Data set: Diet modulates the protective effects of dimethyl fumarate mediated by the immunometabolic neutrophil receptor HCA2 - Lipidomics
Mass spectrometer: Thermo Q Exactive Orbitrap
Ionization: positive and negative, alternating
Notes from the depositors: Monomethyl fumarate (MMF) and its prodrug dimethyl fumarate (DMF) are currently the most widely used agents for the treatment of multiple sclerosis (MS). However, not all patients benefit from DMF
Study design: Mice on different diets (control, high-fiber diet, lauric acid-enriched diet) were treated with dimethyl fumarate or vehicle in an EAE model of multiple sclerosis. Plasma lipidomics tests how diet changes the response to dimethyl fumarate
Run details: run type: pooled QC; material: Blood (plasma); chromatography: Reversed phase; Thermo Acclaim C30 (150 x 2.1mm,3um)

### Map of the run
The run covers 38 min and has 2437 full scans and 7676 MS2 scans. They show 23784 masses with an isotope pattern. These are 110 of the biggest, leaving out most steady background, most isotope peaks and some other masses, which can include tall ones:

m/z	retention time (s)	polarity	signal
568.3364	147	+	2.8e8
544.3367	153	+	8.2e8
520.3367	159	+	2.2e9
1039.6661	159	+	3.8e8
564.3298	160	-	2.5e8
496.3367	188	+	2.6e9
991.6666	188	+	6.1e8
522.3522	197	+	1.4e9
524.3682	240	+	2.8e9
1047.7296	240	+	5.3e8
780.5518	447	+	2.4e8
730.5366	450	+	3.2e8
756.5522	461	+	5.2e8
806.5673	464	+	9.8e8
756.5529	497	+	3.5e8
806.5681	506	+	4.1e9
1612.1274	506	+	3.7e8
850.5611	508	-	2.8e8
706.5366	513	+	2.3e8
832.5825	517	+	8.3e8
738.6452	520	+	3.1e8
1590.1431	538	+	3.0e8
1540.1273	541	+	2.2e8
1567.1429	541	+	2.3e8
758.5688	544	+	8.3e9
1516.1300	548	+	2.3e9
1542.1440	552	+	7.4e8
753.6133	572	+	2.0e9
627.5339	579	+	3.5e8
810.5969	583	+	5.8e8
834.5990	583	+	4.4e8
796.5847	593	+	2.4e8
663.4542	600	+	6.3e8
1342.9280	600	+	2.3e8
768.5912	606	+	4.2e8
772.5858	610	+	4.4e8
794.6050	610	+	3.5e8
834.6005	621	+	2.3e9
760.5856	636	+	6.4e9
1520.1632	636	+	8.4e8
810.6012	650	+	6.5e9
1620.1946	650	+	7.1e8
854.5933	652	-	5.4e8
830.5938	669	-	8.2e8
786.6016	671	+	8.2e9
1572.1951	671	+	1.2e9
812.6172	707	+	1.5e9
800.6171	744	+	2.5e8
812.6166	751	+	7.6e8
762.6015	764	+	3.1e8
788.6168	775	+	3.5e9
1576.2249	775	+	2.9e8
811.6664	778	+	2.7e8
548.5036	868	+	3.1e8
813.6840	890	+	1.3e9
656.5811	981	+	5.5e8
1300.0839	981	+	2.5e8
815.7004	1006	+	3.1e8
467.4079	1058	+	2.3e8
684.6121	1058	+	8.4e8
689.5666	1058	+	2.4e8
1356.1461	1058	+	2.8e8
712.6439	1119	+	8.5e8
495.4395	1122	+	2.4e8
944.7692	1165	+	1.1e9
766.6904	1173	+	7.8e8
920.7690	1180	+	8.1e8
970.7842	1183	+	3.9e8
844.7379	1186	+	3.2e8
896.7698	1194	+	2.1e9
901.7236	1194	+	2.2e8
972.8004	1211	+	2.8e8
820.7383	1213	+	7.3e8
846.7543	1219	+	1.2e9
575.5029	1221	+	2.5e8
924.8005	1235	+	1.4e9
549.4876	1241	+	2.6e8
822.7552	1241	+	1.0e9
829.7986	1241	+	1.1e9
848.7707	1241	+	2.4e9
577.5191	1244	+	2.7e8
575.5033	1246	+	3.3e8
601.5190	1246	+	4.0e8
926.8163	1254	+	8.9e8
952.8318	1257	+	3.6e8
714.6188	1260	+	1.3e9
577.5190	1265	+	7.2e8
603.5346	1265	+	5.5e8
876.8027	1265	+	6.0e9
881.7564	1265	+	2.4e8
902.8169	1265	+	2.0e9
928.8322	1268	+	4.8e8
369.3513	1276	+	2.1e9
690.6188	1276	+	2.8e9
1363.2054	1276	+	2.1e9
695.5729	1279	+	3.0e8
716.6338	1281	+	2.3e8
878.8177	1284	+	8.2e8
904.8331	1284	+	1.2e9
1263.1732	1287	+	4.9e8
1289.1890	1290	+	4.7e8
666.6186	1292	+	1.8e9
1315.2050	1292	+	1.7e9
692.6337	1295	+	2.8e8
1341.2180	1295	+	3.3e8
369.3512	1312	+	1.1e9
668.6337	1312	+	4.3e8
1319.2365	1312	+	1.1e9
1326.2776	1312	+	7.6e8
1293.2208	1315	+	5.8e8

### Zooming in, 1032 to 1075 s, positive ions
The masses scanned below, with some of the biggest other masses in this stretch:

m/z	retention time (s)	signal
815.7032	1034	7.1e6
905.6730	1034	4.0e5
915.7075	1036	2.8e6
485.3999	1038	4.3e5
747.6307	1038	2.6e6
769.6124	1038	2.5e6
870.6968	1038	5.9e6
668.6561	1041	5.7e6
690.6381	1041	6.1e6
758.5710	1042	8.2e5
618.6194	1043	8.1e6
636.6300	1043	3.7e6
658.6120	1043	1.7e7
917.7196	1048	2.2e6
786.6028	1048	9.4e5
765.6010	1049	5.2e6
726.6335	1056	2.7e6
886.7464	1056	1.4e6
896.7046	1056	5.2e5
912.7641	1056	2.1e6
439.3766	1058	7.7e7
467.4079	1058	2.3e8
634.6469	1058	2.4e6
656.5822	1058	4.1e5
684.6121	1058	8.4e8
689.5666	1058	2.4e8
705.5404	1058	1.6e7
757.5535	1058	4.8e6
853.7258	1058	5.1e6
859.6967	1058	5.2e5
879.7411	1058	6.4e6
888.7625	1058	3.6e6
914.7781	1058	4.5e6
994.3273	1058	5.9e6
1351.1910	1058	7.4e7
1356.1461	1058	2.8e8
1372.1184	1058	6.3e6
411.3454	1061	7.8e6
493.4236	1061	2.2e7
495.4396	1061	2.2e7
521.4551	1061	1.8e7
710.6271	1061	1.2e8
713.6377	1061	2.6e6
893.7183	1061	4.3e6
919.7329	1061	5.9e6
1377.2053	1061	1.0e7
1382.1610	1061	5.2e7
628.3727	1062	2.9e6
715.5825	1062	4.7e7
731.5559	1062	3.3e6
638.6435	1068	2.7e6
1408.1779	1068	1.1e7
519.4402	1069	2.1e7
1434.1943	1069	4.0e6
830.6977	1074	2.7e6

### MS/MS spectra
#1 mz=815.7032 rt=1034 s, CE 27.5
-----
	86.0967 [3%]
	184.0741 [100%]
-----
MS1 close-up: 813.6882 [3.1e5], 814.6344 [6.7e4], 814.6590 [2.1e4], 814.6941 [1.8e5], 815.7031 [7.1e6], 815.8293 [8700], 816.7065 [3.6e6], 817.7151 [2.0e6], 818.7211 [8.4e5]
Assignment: Ion formula C47H96N2O6P+; adduct and structure open.
Peaks: 184.0741: C5H15NO4P+

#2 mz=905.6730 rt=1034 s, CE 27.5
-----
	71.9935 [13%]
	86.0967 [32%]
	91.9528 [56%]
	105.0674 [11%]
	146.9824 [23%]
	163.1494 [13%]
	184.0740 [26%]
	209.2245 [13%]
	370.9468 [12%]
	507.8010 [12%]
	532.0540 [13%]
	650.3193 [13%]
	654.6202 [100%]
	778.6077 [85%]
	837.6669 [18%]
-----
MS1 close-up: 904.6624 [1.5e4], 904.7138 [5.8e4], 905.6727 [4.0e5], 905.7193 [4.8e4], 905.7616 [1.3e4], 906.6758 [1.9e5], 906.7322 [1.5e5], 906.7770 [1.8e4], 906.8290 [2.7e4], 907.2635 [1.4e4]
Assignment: By mass alone: 163.1494 C12H19+, 86.0967 C5H12N+.

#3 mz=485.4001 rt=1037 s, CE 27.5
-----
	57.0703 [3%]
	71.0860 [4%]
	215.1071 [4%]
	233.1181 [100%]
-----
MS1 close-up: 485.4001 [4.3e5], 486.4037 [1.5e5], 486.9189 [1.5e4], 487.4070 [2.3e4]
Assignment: Candidate ion formulas, none certain: C32H53O3+ 0.78; C29H57O3S+ 0.09. If right, neutral C32H52O3, [M+H]+. Assuming C32H53O3+: assigned product ions: 233.1181 C14H17O3+, 215.1071 C14H15O2+.

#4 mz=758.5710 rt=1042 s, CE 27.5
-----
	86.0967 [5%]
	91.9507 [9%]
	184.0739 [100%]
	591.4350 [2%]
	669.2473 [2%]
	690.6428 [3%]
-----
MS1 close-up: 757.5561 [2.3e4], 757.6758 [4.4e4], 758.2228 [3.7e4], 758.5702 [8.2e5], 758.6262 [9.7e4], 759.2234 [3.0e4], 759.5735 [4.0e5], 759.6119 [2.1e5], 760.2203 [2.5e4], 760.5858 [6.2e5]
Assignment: phosphatidylcholine; PC 34:2; C42H80NO8P; [M+H]+.
Peaks: 86.0967: C5H12N+; 184.0739: C5H15NO4P+

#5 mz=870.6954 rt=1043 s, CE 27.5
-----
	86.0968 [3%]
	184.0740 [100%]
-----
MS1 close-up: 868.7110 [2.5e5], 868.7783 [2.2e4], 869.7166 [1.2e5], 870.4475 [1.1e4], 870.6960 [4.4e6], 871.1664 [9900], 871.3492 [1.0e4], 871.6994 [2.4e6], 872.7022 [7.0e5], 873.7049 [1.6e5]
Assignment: Fragments are those of a phosphatidylcholine. Mass fits PC 42:2, C50H96NO8P, as [M+H]+.
Peaks: 184.0740: C5H15NO4P+

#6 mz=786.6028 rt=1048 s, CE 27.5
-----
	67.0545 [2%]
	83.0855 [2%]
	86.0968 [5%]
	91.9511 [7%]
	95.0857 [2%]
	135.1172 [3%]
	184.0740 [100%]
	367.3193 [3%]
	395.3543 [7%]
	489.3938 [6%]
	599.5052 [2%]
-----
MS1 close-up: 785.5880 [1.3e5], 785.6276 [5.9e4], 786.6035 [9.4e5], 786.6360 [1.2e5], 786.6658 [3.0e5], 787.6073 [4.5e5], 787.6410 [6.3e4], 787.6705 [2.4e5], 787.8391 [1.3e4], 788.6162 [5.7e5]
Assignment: Level 3: PC 36:2 | C44H84NO8P | [M+H]+.
Peaks: 86.0968: C5H12N+; 184.0740: C5H15NO4P+; 395.3543: C25H47O3+; 489.3938: C31H53O4+

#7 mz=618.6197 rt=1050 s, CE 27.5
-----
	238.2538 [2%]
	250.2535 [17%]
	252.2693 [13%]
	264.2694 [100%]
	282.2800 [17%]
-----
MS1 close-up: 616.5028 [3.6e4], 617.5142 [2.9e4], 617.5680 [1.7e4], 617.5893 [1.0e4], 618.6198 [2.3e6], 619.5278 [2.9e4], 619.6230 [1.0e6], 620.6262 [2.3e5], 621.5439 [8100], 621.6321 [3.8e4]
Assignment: Lipid: Cer 18:1;O2/23:0 (C41H81NO3, [M+H-H2O]+).
Peaks: 250.2535: C17H32N+; 252.2693: C17H34N+; 264.2694: C18H34N+; 282.2800: C18H36NO+

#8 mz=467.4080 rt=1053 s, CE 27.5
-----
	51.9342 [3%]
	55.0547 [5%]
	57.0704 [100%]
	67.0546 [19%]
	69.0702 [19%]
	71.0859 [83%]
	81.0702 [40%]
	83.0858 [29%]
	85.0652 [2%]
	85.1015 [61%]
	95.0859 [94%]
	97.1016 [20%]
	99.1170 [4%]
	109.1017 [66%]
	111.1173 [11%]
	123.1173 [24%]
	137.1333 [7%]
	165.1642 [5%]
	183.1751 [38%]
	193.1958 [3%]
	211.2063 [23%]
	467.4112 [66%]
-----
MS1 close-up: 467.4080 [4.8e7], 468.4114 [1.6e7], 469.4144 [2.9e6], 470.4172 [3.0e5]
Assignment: Best ion formula, uncertain: C29H55O4+.
Peaks: 55.0547: C4H7+; 57.0704: C4H9+; 67.0546: C5H7+; 69.0702: C5H9+; 71.0859: C5H11+; 81.0702: C6H9+; 83.0858: C6H11+; 85.1015: C6H13+; 95.0859: C7H11+; 97.1016: C7H13+; 99.1170: C7H15+; 109.1017: C8H13+; 111.1173: C8H15+; 123.1173: C9H15+; 137.1333: C10H17+; 165.1642: C12H21+; 183.1751: C12H23O+; 211.2063: C14H27O+; 467.4112: C29H55O4+ (precursor)

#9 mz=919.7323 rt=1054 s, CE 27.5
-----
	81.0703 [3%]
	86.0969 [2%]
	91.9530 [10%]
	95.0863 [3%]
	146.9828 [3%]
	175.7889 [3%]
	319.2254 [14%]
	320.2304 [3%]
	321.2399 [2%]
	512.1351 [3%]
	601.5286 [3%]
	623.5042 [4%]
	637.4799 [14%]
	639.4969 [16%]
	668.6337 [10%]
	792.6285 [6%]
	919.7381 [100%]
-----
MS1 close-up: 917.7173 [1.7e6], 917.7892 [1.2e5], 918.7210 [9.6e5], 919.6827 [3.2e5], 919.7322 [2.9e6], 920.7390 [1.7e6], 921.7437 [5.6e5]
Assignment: By mass alone: 95.0863 C7H11+, 86.0969 C5H12N+, 81.0703 C6H9+.

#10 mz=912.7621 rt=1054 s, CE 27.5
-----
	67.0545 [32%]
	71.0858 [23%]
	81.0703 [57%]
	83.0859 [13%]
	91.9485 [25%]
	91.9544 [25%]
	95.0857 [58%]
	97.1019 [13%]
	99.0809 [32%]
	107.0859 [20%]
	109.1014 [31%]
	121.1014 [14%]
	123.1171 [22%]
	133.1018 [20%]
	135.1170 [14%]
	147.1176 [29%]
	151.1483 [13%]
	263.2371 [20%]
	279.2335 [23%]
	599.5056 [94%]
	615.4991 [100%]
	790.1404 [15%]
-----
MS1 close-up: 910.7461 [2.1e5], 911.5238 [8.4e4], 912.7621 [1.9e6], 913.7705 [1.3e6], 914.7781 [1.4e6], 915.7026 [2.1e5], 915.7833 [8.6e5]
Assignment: Best ion formula, uncertain: C57H102NO7+.
Peaks: 67.0545: C5H7+; 71.0858: C5H11+; 81.0703: C6H9+; 83.0859: C6H11+; 95.0857: C7H11+; 97.1019: C7H13+; 99.0809: C6H11O+; 107.0859: C8H11+; 109.1014: C8H13+; 121.1014: C9H13+; 123.1171: C9H15+; 133.1018: C10H13+; 135.1170: C10H15+; 147.1176: C11H15+; 151.1483: C11H19+; 263.2371: C18H31O+; 279.2335: C18H31O2+; 599.5056: C39H67O4+; 615.4991: C39H67O5+

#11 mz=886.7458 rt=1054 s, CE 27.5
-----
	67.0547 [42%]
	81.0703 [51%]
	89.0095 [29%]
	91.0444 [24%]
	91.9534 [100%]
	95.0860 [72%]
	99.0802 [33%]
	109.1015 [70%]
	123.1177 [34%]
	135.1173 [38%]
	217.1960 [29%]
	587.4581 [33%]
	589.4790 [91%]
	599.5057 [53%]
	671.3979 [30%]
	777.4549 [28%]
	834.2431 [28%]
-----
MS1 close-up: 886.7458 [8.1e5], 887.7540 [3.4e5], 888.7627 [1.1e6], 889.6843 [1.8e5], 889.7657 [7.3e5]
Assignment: Ion formula C55H100NO7+; adduct and structure open. Likely class: Glycerolipids.
Peaks: 67.0547: C5H7+; 81.0703: C6H9+; 95.0860: C7H11+; 99.0802: C6H11O+; 109.1015: C8H13+; 123.1177: C9H15+; 135.1173: C10H15+; 217.1960: C16H25+; 599.5057: C39H67O4+

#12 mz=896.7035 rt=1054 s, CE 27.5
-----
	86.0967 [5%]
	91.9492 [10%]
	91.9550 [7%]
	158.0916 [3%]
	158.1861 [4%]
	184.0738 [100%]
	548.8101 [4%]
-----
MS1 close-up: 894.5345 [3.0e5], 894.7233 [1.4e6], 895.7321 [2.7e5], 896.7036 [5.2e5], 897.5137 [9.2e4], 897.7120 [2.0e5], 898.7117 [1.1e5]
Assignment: Likely formula C52H98NO8P ([M+H]+, ion C52H99NO8P+).
Peaks: 86.0967: C5H12N+; 184.0738: C5H15NO4P+

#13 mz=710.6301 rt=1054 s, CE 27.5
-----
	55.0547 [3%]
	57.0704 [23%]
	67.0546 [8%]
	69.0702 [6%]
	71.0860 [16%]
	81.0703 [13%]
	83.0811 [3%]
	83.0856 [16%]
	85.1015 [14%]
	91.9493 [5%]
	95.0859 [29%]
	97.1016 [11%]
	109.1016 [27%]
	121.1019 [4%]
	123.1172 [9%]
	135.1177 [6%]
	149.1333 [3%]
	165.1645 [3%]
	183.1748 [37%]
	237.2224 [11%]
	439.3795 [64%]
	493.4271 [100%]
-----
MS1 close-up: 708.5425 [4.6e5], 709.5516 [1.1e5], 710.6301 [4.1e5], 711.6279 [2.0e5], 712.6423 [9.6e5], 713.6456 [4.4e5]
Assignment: triacylglycerol; TG 40:1; C43H80O6; [M+NH4]+.
Peaks: 57.0704: C4H9+; 67.0546: C5H7+; 69.0702: C5H9+; 71.0860: C5H11+; 81.0703: C6H9+; 83.0856: C6H11+; 85.1015: C6H13+; 95.0859: C7H11+; 97.1016: C7H13+; 109.1016: C8H13+; 123.1172: C9H15+; 135.1177: C10H15+; 183.1748: C12H23O+; 237.2224: C16H29O+; 439.3795: C27H51O4+; 493.4271: C31H57O4+

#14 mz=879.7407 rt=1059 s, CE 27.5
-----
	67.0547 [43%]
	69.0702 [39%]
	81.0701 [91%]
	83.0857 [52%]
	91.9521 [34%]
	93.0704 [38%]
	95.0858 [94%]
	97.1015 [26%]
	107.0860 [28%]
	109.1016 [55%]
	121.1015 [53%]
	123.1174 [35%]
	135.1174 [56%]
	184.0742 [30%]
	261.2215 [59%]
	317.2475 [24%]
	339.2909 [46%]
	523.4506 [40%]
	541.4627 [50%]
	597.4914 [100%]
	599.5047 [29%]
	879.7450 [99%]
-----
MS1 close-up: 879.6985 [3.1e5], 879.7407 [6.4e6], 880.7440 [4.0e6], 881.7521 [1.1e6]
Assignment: Likely formula C57H98O6 ([M+H]+, ion C57H99O6+).
Peaks: 67.0547: C5H7+; 69.0702: C5H9+; 81.0701: C6H9+; 83.0857: C6H11+; 93.0704: C7H9+; 95.0858: C7H11+; 97.1015: C7H13+; 107.0860: C8H11+; 109.1016: C8H13+; 121.1015: C9H13+; 123.1174: C9H15+; 135.1174: C10H15+; 261.2215: C18H29O+; 317.2475: C21H33O2+; 339.2909: C21H39O3+; 523.4506: C36H59O2+; 541.4627: C36H61O3+; 597.4914: C39H65O4+; 599.5047: C39H67O4+; 879.7450: C57H99O6+ (precursor)

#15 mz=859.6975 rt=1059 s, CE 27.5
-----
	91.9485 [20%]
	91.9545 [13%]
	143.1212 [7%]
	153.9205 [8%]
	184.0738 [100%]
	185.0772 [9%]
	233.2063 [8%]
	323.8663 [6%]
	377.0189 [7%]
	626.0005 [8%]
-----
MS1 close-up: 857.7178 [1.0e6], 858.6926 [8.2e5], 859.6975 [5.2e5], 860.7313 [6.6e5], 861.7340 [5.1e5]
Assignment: Likely the lipid PC 41:1 (C49H96NO8P, [M+H]+). The selected precursor is its M+1 isotope peak.

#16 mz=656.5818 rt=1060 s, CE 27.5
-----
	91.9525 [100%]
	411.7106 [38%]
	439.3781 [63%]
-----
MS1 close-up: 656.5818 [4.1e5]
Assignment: Ion formula C39H78NO6+; adduct and structure open.

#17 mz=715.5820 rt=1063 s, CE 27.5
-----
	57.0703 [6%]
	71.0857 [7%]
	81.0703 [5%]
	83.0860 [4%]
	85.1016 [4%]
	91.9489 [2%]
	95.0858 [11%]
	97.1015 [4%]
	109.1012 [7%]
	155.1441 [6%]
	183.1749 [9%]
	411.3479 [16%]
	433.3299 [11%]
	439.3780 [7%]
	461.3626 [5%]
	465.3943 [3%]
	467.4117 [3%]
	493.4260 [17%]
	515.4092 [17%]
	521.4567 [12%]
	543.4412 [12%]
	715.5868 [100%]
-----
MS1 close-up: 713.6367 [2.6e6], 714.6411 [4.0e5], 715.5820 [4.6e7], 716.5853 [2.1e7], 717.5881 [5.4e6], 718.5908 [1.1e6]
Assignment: Elutes with scan 13, and together they fit one molecule, C43H80O6, as [M+NH4]+ there and [M+Na]+ here. So this ion is probably C43H80NaO6+.
Peaks: 57.0703: C4H9+; 71.0857: C5H11+; 81.0703: C6H9+; 83.0860: C6H11+; 85.1016: C6H13+; 95.0858: C7H11+; 97.1015: C7H13+; 109.1012: C8H13+; 155.1441: C10H19O+; 183.1749: C12H23O+; 515.4092: C31H56NaO4+; 543.4412: C33H60NaO4+ (C10H20O2 lost); 715.5868: C43H80NaO6+ (precursor)

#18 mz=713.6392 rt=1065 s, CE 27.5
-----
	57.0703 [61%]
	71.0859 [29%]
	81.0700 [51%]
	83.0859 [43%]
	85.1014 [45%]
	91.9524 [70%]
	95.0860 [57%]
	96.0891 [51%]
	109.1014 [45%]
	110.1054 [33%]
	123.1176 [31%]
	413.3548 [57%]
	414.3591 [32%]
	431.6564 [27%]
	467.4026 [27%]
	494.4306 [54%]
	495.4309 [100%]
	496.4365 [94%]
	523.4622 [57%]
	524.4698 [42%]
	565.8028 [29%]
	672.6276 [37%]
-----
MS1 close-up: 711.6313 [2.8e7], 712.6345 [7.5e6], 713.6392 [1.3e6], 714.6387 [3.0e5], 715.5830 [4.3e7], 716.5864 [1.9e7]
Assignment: By mass alone: 123.1176 C9H15+, 109.1014 C8H13+, 95.0860 C7H11+, 85.1014 C6H13+, 83.0859 C6H11+, 81.0700 C6H9+, 71.0859 C5H11+, 57.0703 C4H9+.

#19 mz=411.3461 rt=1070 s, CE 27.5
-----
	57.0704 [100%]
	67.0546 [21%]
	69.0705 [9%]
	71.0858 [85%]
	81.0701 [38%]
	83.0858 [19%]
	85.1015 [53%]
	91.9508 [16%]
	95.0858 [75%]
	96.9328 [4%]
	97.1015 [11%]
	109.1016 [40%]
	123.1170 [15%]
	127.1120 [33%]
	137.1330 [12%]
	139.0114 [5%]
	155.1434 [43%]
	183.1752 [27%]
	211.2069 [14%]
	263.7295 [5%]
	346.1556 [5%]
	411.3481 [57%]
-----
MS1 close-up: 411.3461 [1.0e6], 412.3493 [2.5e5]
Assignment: Best ion formula, uncertain: C25H47O4+.
Peaks: 57.0704: C4H9+; 67.0546: C5H7+; 69.0705: C5H9+; 71.0858: C5H11+; 81.0701: C6H9+; 83.0858: C6H11+; 85.1015: C6H13+; 95.0858: C7H11+; 97.1015: C7H13+; 109.1016: C8H13+; 123.1170: C9H15+; 127.1120: C8H15O+; 137.1330: C10H17+; 155.1434: C10H19O+; 183.1752: C12H23O+; 211.2069: C14H27O+; 411.3481: C25H47O4+ (precursor)

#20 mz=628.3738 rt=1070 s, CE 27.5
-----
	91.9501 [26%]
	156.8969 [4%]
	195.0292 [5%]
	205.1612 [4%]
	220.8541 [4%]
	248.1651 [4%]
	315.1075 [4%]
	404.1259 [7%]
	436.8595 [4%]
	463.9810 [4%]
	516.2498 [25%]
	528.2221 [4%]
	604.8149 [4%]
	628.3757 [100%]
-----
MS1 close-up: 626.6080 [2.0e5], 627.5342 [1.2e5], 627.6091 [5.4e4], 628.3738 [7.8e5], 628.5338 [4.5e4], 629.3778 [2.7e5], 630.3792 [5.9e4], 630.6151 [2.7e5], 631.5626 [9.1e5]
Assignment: Ion formula C38H50N3O5+; adduct and structure open.

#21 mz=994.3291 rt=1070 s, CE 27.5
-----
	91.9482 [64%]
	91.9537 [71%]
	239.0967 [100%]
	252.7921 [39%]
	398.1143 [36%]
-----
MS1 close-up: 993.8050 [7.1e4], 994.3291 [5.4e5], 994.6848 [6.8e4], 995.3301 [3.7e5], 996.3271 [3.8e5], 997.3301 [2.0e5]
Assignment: Reads as siloxane background ion. This scan alone may not settle the call.

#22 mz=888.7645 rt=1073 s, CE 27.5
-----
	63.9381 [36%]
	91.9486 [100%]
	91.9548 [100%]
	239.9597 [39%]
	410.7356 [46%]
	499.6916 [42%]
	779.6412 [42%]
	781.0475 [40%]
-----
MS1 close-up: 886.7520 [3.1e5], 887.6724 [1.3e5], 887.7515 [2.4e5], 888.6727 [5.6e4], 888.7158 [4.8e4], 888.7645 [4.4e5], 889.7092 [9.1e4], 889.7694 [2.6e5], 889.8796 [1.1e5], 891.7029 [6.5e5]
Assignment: Best ion formula, uncertain: C55H102NO7+. Another ion of the same compound would help confirm this. Much of the strong signal is not assigned to this ion.

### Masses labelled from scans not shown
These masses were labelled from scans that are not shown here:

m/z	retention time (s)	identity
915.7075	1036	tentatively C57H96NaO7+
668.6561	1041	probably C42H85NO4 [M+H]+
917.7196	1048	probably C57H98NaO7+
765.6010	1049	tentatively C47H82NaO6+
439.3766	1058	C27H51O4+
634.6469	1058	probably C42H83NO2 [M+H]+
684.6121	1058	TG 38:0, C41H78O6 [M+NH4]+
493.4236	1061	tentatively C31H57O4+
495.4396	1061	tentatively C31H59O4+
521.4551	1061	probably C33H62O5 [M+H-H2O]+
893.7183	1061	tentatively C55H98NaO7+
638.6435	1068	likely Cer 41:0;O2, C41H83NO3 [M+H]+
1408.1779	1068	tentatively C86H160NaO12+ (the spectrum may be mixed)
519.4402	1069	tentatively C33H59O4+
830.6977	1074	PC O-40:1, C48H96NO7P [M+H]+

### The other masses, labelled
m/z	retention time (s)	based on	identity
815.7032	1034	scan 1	C47H96N2O6P+
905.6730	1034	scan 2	not assigned
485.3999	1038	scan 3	not assigned
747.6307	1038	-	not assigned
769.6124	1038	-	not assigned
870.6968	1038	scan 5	PC 42:2, C50H96NO8P [M+H]+
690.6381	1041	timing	probably [M+Na]+ of the molecule that gives 668.6561 (C42H85NO4)
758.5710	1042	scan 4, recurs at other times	PC 34:2, C42H80NO8P [M+H]+ (perhaps background, or a peak's tail)
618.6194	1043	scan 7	Cer 18:1;O2/23:0, C41H81NO3 [M+H-H2O]+
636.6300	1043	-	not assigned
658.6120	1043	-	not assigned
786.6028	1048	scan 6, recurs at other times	PC 36:2, C44H84NO8P [M+H]+ (perhaps background, or a peak's tail)
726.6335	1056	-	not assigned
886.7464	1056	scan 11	C55H100NO7+
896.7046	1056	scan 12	probably C52H98NO8P [M+H]+
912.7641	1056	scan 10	tentatively C57H102NO7+
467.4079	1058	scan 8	tentatively C29H55O4+
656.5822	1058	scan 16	probably C39H78NO6+
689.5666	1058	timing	probably [M+Na]+ of the molecule that gives 684.6121 (TG 38:0)
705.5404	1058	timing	probably [M+K]+ of the molecule that gives 684.6121 (TG 38:0)
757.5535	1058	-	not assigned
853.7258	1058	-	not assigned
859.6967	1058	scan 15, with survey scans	probably an isotope peak of 858.6918
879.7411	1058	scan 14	probably C57H98O6 [M+H]+
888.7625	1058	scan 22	tentatively C55H102NO7+ (the spectrum may be mixed)
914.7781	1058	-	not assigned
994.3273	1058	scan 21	probably a siloxane background ion
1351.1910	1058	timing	probably [2M+NH4]+ of the molecule that gives 684.6121 (TG 38:0)
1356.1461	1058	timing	probably [2M+Na]+ of the molecule that gives 684.6121 (TG 38:0)
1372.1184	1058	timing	probably [2M+K]+ of the molecule that gives 684.6121 (TG 38:0)
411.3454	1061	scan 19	tentatively C25H47O4+
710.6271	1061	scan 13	TG 40:1, C43H80O6 [M+NH4]+
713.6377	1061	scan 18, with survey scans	probably an isotope peak of 710.6271
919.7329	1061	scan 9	not assigned
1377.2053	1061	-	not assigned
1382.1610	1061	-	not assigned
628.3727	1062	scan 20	probably C38H50N3O5+
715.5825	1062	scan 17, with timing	probably [M+Na]+ of the molecule that gives 710.6271 (TG 40:1)
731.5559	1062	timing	probably [M+K]+ of the molecule that gives 710.6271 (TG 40:1)
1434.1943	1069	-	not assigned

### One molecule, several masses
- At 1041 s, 2 masses probably come from one molecule, C42H85NO4: 668.6561 [M+H]+ and 690.6381 [M+Na]+.
- At 1058 s, 6 masses probably come from one molecule, TG 38:0 (C41H78O6): 684.6121 [M+NH4]+, 689.5666 [M+Na]+, 705.5404 [M+K]+, 1356.1461 [2M+Na]+, 1351.1910 [2M+NH4]+ and 1372.1184 [2M+K]+.
- At 1061 s, 3 masses probably come from one molecule, TG 40:1 (C43H80O6): 710.6271 [M+NH4]+, 715.5825 [M+Na]+ and 731.5559 [M+K]+.